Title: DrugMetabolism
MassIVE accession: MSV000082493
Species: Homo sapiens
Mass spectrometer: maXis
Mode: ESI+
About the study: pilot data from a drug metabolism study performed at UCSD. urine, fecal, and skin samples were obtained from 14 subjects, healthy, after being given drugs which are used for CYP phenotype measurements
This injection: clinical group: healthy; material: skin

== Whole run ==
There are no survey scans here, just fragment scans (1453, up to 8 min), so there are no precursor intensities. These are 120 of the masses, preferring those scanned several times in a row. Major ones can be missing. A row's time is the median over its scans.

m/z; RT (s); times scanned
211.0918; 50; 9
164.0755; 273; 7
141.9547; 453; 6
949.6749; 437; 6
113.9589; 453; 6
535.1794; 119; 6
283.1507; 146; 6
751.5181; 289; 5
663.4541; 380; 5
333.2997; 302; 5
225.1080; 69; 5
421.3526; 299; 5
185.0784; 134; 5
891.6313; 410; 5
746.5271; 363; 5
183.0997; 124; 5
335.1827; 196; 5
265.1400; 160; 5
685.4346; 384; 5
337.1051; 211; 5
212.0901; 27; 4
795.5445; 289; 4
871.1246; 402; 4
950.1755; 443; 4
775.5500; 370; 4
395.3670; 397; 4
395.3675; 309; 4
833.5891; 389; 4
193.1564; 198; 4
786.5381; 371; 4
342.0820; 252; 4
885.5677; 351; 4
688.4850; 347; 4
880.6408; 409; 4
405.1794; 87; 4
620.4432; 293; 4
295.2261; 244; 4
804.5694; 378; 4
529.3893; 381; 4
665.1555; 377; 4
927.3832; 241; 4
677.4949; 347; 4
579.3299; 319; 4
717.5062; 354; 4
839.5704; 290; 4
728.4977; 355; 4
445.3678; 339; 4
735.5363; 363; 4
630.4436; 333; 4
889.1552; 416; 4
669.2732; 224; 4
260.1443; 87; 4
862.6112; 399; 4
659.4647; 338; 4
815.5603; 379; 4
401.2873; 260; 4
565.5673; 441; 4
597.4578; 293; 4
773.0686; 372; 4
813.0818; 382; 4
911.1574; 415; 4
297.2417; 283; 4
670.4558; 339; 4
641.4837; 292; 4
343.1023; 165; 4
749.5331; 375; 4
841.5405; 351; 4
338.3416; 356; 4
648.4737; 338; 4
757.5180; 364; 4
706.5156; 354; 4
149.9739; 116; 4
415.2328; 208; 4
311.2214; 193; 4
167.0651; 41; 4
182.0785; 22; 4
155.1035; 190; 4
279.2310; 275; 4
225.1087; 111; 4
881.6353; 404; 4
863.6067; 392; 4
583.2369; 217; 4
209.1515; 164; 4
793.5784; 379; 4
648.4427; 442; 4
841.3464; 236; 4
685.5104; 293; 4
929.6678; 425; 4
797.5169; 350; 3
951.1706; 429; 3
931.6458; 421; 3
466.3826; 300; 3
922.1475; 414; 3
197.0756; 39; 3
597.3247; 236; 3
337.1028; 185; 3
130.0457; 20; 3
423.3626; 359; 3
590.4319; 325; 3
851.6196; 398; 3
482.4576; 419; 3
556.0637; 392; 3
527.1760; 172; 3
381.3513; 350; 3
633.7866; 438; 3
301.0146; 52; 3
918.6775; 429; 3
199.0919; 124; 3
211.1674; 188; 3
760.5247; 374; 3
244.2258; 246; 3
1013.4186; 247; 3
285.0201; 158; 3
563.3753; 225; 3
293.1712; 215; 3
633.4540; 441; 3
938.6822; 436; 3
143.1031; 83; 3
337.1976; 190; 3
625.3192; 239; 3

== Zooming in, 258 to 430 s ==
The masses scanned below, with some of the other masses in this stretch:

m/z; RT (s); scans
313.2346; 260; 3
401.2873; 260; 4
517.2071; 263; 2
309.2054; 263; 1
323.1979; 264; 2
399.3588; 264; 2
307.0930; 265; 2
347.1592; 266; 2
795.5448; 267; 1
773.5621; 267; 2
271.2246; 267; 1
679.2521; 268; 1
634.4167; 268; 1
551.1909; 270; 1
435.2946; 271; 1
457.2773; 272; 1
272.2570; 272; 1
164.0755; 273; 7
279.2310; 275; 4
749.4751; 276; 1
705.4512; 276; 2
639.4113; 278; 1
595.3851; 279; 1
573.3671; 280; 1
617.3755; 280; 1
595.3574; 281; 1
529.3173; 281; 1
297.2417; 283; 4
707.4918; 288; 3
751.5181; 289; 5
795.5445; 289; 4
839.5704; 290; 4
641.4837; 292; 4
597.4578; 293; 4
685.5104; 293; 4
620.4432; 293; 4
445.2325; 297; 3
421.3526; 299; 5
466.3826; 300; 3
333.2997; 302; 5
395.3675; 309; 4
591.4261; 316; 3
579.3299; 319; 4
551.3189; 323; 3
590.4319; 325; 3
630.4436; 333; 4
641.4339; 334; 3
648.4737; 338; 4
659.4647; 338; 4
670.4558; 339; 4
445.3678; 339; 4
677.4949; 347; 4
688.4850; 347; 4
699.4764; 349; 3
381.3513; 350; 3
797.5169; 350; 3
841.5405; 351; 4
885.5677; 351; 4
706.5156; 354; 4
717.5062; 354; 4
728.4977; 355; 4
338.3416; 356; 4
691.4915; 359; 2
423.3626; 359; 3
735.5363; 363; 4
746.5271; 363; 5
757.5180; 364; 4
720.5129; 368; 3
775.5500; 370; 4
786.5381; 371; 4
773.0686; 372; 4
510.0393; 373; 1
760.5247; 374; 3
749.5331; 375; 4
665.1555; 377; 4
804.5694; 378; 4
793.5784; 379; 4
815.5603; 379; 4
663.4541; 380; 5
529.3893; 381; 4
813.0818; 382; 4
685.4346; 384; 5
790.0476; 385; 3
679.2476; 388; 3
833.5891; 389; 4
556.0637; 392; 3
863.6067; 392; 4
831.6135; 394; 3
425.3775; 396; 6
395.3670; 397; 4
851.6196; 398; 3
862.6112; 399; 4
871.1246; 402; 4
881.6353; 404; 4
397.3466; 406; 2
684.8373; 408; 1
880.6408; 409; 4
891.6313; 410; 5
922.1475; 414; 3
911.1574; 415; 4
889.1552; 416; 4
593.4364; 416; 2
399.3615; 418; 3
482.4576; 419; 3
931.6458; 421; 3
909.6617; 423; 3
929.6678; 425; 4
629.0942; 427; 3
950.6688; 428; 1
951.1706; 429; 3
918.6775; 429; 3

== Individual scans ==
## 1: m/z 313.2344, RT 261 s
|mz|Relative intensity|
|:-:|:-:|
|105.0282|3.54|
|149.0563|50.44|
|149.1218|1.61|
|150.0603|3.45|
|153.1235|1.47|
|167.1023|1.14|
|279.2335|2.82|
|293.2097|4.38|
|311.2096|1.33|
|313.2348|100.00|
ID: The ion is C18H33O4+. A better scan would help confirm this.

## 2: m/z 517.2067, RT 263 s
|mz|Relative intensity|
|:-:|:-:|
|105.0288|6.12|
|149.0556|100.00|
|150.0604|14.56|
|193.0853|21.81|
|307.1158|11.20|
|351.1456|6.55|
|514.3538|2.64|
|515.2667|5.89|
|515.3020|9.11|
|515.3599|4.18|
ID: Best ion formula, uncertain: C27H33O10+. Another ion of the same compound would help confirm this. Some main peaks are unassigned, so the spectrum may be mixed.

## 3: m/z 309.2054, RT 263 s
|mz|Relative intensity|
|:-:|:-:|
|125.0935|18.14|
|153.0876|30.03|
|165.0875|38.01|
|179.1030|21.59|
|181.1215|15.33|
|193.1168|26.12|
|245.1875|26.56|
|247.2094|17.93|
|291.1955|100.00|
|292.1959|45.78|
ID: Best ion formula, uncertain: C18H29O4+. Some main peaks are unassigned, so the spectrum may be mixed.

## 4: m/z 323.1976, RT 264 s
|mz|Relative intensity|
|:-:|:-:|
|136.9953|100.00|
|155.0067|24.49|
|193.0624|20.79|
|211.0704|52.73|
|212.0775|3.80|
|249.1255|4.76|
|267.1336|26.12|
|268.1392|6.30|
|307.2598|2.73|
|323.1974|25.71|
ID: Best ion formula, uncertain: C15H32O5P+. A better scan would help confirm this.

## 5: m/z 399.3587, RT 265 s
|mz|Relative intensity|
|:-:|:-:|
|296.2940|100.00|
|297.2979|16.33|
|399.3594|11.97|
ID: [M+H]+ of C23H46N2O3; probably pendecamaine, CCCCCCCCCCCCCCCC(=O)NCCC[N+](C)(C)CC(=O)[O-] or a near isomer. Class: Carboxylic acids and derivatives.
Annotated peaks: 296.2940 = C19H38NO+ | 399.3594 = C23H47N2O3+ (precursor)

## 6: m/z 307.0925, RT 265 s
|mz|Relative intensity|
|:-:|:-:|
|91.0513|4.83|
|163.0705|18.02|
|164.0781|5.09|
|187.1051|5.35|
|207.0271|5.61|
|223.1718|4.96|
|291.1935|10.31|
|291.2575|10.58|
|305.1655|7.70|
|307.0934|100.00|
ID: Best ion formula, uncertain: C17H16NaO4+. A better scan would help confirm this.

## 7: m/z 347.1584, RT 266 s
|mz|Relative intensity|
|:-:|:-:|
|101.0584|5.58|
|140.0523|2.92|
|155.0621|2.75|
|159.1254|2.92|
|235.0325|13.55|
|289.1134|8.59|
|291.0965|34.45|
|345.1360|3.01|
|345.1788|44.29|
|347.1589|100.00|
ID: Best ion formula, uncertain: C14H29NaO6P+. A better scan would help confirm this.
Annotated peaks: 101.0584 = C5H9O2+ | 235.0325 = C6H13NaO6P+ | 289.1134 = C11H23NaO5P+ | 291.0965 = C10H21NaO6P+ | 347.1589 = C14H29NaO6P+ (precursor)

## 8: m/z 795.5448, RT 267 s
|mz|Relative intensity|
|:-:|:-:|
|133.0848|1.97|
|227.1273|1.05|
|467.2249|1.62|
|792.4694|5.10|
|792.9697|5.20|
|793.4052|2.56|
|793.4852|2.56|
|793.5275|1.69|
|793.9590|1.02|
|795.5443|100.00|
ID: The ion is C39H80NaO14+. Another ion of the same compound would help confirm this.

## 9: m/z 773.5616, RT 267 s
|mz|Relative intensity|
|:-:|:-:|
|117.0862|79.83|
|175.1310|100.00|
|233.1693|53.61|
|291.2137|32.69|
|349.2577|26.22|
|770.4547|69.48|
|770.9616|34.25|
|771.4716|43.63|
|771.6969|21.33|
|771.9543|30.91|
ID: Best ion formula, uncertain: C39H81O14+. A better scan would help confirm this. Some main peaks are unassigned, so the spectrum may be mixed.

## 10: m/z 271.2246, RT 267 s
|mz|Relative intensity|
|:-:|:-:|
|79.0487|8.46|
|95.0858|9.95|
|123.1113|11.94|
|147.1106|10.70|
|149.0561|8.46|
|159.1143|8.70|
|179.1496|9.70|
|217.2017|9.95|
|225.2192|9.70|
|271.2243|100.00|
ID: The ion is C16H31O3+. A better scan would help confirm this.

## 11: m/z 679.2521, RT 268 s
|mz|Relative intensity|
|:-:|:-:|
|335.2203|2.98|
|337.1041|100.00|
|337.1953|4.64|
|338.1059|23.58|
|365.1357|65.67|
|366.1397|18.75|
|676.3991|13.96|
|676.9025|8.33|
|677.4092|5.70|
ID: Best ion formula, uncertain: C38H40NaO10+. Another ion of the same compound would help confirm this.

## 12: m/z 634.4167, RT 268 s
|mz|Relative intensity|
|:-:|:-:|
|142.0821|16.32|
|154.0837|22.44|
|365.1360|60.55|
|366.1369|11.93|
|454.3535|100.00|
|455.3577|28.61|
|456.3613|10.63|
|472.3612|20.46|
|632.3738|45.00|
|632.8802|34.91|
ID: Mass differences fit C6H10O5 to 472.3612, C6H12O6 to 454.3535. No formula scored well. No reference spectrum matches.

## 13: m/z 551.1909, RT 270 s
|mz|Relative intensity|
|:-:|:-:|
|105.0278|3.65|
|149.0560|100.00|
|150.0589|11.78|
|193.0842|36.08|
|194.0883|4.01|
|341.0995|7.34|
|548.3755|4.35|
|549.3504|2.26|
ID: Candidate ion formulas, none certain: C22H35N2O12S+, score 0.10. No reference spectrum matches.

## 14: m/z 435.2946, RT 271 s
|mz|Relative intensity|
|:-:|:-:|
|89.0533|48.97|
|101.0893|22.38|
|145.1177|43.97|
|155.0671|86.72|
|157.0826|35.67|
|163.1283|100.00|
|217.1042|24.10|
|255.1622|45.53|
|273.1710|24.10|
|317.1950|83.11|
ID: Best ion formula, uncertain: C22H43O8+. A better scan would help confirm this. Some main peaks are unassigned, so the spectrum may be mixed.

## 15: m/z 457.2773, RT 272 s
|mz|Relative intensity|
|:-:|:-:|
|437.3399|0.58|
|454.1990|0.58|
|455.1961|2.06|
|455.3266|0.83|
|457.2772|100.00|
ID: Best ion formula, uncertain: C22H42NaO8+. Another ion of the same compound would help confirm this.

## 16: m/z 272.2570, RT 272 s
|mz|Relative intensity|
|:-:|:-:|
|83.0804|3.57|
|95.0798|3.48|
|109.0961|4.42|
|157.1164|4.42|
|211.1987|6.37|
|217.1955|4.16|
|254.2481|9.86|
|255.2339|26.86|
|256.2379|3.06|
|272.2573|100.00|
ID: Likely formula C16H33NO2 ([M+H]+, ion C16H34NO2+).

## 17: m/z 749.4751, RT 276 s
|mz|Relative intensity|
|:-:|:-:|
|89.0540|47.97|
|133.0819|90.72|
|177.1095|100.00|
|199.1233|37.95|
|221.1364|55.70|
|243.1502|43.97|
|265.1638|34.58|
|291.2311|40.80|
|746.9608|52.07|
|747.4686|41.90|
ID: Best ion formula, uncertain: C42H70O9P+.

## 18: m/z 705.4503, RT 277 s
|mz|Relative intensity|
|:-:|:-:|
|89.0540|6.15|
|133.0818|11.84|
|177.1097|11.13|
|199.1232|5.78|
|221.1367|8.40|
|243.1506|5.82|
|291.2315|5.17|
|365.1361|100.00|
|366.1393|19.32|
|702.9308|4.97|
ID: Best ion formula, uncertain: C36H65O13+.
Candidates for C36H64O13 [M+H]+, with the chance of each: CC(C)(C)CC(C)(C)c1ccc(OCCOCCOCCOCCOCCOCCOCCOCCOCCOCCOCC(=O)O)cc1: 10% | CCCCCCCCCc1ccc(OCCOCCOCCOCCOCCOCCOCCOCCOCCOCCOC(=O)O)cc1 (in silico): 8% | something else: 82%
Annotated peaks: 177.1097 = C8H17O4+ | 221.1367 = C10H21O5+ | 291.2315 = C19H31O2+ | 365.1361 = C22H21O5+

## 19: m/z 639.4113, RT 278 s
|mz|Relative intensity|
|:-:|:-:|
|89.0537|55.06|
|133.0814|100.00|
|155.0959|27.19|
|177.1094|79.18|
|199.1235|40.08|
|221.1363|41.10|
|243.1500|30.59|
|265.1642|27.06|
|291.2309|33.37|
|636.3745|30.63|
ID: No formula scored well. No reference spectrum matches.

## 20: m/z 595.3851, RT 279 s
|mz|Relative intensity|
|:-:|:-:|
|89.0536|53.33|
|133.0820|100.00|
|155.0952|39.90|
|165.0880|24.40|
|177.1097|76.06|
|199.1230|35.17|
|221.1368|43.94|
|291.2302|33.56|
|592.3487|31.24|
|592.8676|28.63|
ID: Best ion formula, uncertain: C31H56NaO9+. A better scan would help confirm this.

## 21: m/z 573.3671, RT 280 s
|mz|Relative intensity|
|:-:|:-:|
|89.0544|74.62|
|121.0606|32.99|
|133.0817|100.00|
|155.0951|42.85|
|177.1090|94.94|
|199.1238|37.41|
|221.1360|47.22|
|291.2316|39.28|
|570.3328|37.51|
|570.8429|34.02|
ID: Best ion formula, uncertain: C30H53O10+. A better scan would help confirm this.

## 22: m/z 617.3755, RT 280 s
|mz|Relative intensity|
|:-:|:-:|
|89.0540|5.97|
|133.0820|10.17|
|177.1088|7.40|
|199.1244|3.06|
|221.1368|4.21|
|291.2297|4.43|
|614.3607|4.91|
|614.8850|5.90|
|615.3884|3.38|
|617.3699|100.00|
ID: Best ion formula, uncertain: C28H57O14+. A better scan would help confirm this.

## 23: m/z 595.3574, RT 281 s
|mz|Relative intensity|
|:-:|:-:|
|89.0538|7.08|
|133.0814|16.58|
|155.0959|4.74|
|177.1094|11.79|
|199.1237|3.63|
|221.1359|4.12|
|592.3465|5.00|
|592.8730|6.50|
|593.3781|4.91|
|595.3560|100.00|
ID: No formula scored well. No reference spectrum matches.

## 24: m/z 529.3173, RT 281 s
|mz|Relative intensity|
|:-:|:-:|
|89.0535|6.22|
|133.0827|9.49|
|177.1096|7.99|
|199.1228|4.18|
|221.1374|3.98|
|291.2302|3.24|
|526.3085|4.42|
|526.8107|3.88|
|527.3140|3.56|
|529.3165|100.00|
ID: No formula scored well. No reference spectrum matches.

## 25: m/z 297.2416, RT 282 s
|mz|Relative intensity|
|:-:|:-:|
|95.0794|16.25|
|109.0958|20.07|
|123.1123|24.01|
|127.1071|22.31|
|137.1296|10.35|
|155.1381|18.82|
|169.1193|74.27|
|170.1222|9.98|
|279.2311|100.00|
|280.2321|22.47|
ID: The ion is C18H33O3+. A better scan would help confirm this. Some main peaks are unassigned, so the spectrum may be mixed.

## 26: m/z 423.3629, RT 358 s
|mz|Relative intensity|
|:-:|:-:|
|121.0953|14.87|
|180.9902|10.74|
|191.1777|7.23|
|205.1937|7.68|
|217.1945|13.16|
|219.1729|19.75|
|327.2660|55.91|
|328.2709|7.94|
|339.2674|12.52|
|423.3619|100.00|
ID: Likely formula C30H46O ([M+H]+, ion C30H47O+).
Annotated peaks: 191.1777 = C14H23+ | 205.1937 = C15H25+ | 217.1945 = C16H25+ | 219.1729 = C15H23O+ | 327.2660 = C23H35O+ | 339.2674 = C24H35O+ | 423.3619 = C30H47O+ (precursor)

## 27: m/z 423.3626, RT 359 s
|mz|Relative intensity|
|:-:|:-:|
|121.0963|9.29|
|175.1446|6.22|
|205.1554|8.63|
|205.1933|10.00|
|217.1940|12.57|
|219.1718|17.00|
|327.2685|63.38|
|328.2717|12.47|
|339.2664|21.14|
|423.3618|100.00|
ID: Likely formula C30H46O ([M+H]+, ion C30H47O+).
Annotated peaks: 205.1933 = C15H25+ | 217.1940 = C16H25+ | 219.1718 = C15H23O+ | 327.2685 = C23H35O+ | 339.2664 = C24H35O+ | 423.3618 = C30H47O+ (precursor)

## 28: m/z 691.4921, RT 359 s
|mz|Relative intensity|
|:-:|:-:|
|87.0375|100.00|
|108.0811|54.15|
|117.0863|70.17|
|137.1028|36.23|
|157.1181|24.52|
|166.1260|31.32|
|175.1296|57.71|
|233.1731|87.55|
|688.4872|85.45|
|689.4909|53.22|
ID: Fragments with one fitting formula: 108.0811 C7H10N+. No formula scored well. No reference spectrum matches.

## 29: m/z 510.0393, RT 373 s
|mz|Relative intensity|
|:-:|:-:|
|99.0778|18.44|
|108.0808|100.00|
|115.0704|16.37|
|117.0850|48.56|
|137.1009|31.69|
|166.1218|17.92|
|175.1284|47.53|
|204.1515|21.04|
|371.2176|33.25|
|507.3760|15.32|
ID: Fragments with one fitting formula: 108.0808 C7H10N+. No formula scored well. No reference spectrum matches.

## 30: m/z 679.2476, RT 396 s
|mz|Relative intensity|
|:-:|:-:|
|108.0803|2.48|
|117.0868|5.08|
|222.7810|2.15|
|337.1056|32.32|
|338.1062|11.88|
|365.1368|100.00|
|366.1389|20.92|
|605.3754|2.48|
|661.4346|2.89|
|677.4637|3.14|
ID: No formula scored well. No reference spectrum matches.

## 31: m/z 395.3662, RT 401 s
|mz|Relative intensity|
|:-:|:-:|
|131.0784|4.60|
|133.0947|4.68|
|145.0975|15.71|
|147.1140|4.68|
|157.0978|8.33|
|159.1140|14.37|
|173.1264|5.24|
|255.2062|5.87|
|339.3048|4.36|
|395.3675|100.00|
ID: Best ion formula, uncertain: C29H47+. A better scan would help confirm this.

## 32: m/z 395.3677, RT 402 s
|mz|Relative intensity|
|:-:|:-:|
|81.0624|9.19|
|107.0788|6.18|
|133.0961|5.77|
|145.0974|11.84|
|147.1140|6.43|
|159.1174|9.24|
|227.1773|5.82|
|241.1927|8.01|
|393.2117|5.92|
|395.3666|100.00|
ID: Best ion formula, uncertain: C29H47+.

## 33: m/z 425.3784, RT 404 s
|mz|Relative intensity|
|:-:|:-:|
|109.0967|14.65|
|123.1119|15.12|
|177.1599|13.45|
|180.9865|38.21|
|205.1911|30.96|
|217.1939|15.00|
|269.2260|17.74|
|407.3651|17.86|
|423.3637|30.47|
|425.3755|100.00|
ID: The ion is C30H49O+.

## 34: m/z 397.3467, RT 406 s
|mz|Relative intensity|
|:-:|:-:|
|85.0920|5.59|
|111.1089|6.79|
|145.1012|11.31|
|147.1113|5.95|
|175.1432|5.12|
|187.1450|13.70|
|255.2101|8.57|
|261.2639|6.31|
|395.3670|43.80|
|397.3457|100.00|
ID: The ion is C28H45O+. A better scan would help confirm this.

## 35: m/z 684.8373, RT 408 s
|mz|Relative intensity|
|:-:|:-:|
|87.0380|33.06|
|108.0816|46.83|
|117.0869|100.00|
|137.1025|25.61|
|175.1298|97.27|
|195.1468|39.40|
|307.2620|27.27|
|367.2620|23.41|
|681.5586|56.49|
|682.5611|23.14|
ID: Fragments with one fitting formula: 108.0816 C7H10N+. No formula scored well. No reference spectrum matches.

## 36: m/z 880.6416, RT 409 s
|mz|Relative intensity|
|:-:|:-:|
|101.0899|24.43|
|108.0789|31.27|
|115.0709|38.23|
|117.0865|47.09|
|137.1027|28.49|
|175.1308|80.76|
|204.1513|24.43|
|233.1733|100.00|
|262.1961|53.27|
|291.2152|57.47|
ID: No formula scored well. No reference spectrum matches.

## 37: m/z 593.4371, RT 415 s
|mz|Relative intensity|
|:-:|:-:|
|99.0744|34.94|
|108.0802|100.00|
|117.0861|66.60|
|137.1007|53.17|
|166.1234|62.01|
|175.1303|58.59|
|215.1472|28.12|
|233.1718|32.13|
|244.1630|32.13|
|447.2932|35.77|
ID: Fragments with one fitting formula: 166.1234 C10H16NO+. No formula scored well. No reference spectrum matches.

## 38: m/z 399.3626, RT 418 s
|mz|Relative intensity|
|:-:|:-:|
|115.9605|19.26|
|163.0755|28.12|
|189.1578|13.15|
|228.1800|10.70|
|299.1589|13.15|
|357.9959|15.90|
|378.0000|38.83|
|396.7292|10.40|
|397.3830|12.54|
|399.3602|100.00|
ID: Best ion formula, uncertain: C28H47O+. A better scan would help confirm this.

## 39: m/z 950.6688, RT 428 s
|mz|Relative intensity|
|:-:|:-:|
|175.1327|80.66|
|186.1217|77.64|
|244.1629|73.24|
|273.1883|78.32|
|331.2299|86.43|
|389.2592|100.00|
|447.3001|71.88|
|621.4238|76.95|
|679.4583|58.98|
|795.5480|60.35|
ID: No formula scored well. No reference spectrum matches.

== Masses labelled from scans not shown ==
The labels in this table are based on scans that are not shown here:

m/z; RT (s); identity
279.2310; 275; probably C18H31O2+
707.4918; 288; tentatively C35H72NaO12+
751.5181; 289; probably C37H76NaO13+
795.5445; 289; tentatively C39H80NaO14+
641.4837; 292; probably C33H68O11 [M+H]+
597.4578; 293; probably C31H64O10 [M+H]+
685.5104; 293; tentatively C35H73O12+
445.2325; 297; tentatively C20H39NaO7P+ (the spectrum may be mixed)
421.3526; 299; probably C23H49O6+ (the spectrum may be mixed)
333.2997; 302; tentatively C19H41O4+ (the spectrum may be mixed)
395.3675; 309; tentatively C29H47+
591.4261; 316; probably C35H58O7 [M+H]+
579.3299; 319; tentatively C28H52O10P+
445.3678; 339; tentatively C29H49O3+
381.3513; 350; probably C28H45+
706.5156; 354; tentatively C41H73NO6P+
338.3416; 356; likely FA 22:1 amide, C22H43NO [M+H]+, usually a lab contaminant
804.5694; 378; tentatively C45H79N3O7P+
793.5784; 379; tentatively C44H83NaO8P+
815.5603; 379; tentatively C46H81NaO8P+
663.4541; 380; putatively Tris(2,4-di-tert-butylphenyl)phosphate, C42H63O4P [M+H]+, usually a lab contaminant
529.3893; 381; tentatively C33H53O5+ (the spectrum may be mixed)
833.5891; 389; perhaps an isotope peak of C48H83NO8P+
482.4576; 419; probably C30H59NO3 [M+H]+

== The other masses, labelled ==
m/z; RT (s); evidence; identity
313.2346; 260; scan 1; probably C18H33O4+
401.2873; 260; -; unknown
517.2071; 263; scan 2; tentatively C27H33O10+ (the spectrum may be mixed)
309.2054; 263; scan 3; tentatively C18H29O4+ (the spectrum may be mixed)
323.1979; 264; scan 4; tentatively C15H32O5P+
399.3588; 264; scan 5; likely pendecamaine or an isomer, C23H46N2O3 [M+H]+, usually a lab contaminant
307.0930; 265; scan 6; tentatively C17H16NaO4+
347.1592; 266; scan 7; tentatively C14H29NaO6P+
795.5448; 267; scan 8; probably C39H80NaO14+
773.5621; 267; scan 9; tentatively C39H81O14+ (the spectrum may be mixed)
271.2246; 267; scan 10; probably C16H31O3+
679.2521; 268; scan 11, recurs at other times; tentatively C38H40NaO10+ (perhaps background, or a peak's tail)
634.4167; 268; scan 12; unknown
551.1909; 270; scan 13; unknown
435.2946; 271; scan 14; tentatively C22H43O8+ (the spectrum may be mixed)
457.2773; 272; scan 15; tentatively C22H42NaO8+
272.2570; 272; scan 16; probably C16H33NO2 [M+H]+
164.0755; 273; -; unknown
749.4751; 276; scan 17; tentatively C42H70O9P+, in a PEG-type series, so probably a contaminant
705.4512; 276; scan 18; tentatively C36H65O13+, in a PEG-type series, so probably a contaminant
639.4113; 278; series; likely an ethoxylated polymer, one of a series 44.026 Da apart in neutral mass
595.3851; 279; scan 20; tentatively C31H56NaO9+, in a PEG-type series, so probably a contaminant
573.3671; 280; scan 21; tentatively C30H53O10+, in a PEG-type series, so probably a contaminant
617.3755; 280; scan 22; tentatively C28H57O14+
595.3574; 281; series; likely an ethoxylated polymer, one of a series 44.026 Da apart in neutral mass
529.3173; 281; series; likely an ethoxylated polymer, one of a series 44.026 Da apart in neutral mass
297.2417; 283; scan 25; probably C18H33O3+ (the spectrum may be mixed)
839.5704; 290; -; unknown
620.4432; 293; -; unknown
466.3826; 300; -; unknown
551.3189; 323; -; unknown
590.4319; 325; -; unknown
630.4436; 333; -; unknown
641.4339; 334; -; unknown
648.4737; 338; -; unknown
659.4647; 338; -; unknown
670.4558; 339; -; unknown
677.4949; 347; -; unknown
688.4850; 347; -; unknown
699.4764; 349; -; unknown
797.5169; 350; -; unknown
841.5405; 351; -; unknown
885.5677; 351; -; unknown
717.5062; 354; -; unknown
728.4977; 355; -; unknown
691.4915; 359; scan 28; unknown
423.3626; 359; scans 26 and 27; probably C30H46O [M+H]+
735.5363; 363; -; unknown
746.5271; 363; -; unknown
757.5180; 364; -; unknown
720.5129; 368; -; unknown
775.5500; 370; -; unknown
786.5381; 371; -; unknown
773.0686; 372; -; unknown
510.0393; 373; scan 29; unknown
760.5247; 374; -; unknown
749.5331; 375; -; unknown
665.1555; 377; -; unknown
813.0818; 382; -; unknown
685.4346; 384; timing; probably [M+Na]+ of the molecule that gives 663.4541 (putatively Tris(2,4-di-tert-butylphenyl)phosphate), usually a lab contaminant
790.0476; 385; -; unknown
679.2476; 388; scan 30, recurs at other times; unknown (perhaps background, or a peak's tail)
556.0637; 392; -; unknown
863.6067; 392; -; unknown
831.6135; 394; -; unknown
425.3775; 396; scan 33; probably C30H49O+
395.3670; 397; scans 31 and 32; tentatively C29H47+
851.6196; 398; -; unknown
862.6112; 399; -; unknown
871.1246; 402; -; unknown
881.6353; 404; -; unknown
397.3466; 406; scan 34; probably C28H45O+
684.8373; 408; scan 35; unknown
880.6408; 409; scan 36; unknown
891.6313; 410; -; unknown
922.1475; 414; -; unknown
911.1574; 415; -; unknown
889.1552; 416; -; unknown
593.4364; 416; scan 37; unknown
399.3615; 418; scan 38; tentatively C28H47O+
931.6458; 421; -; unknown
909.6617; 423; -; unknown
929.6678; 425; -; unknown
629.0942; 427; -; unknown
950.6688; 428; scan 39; unknown
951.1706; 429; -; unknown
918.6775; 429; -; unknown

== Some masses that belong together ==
- At 380 s, 2 masses probably come from one molecule, putatively Tris(2,4-di-tert-butylphenyl)phosphate (C42H63O4P), usually a lab contaminant: 663.4541 [M+H]+ and 685.4346 [M+Na]+.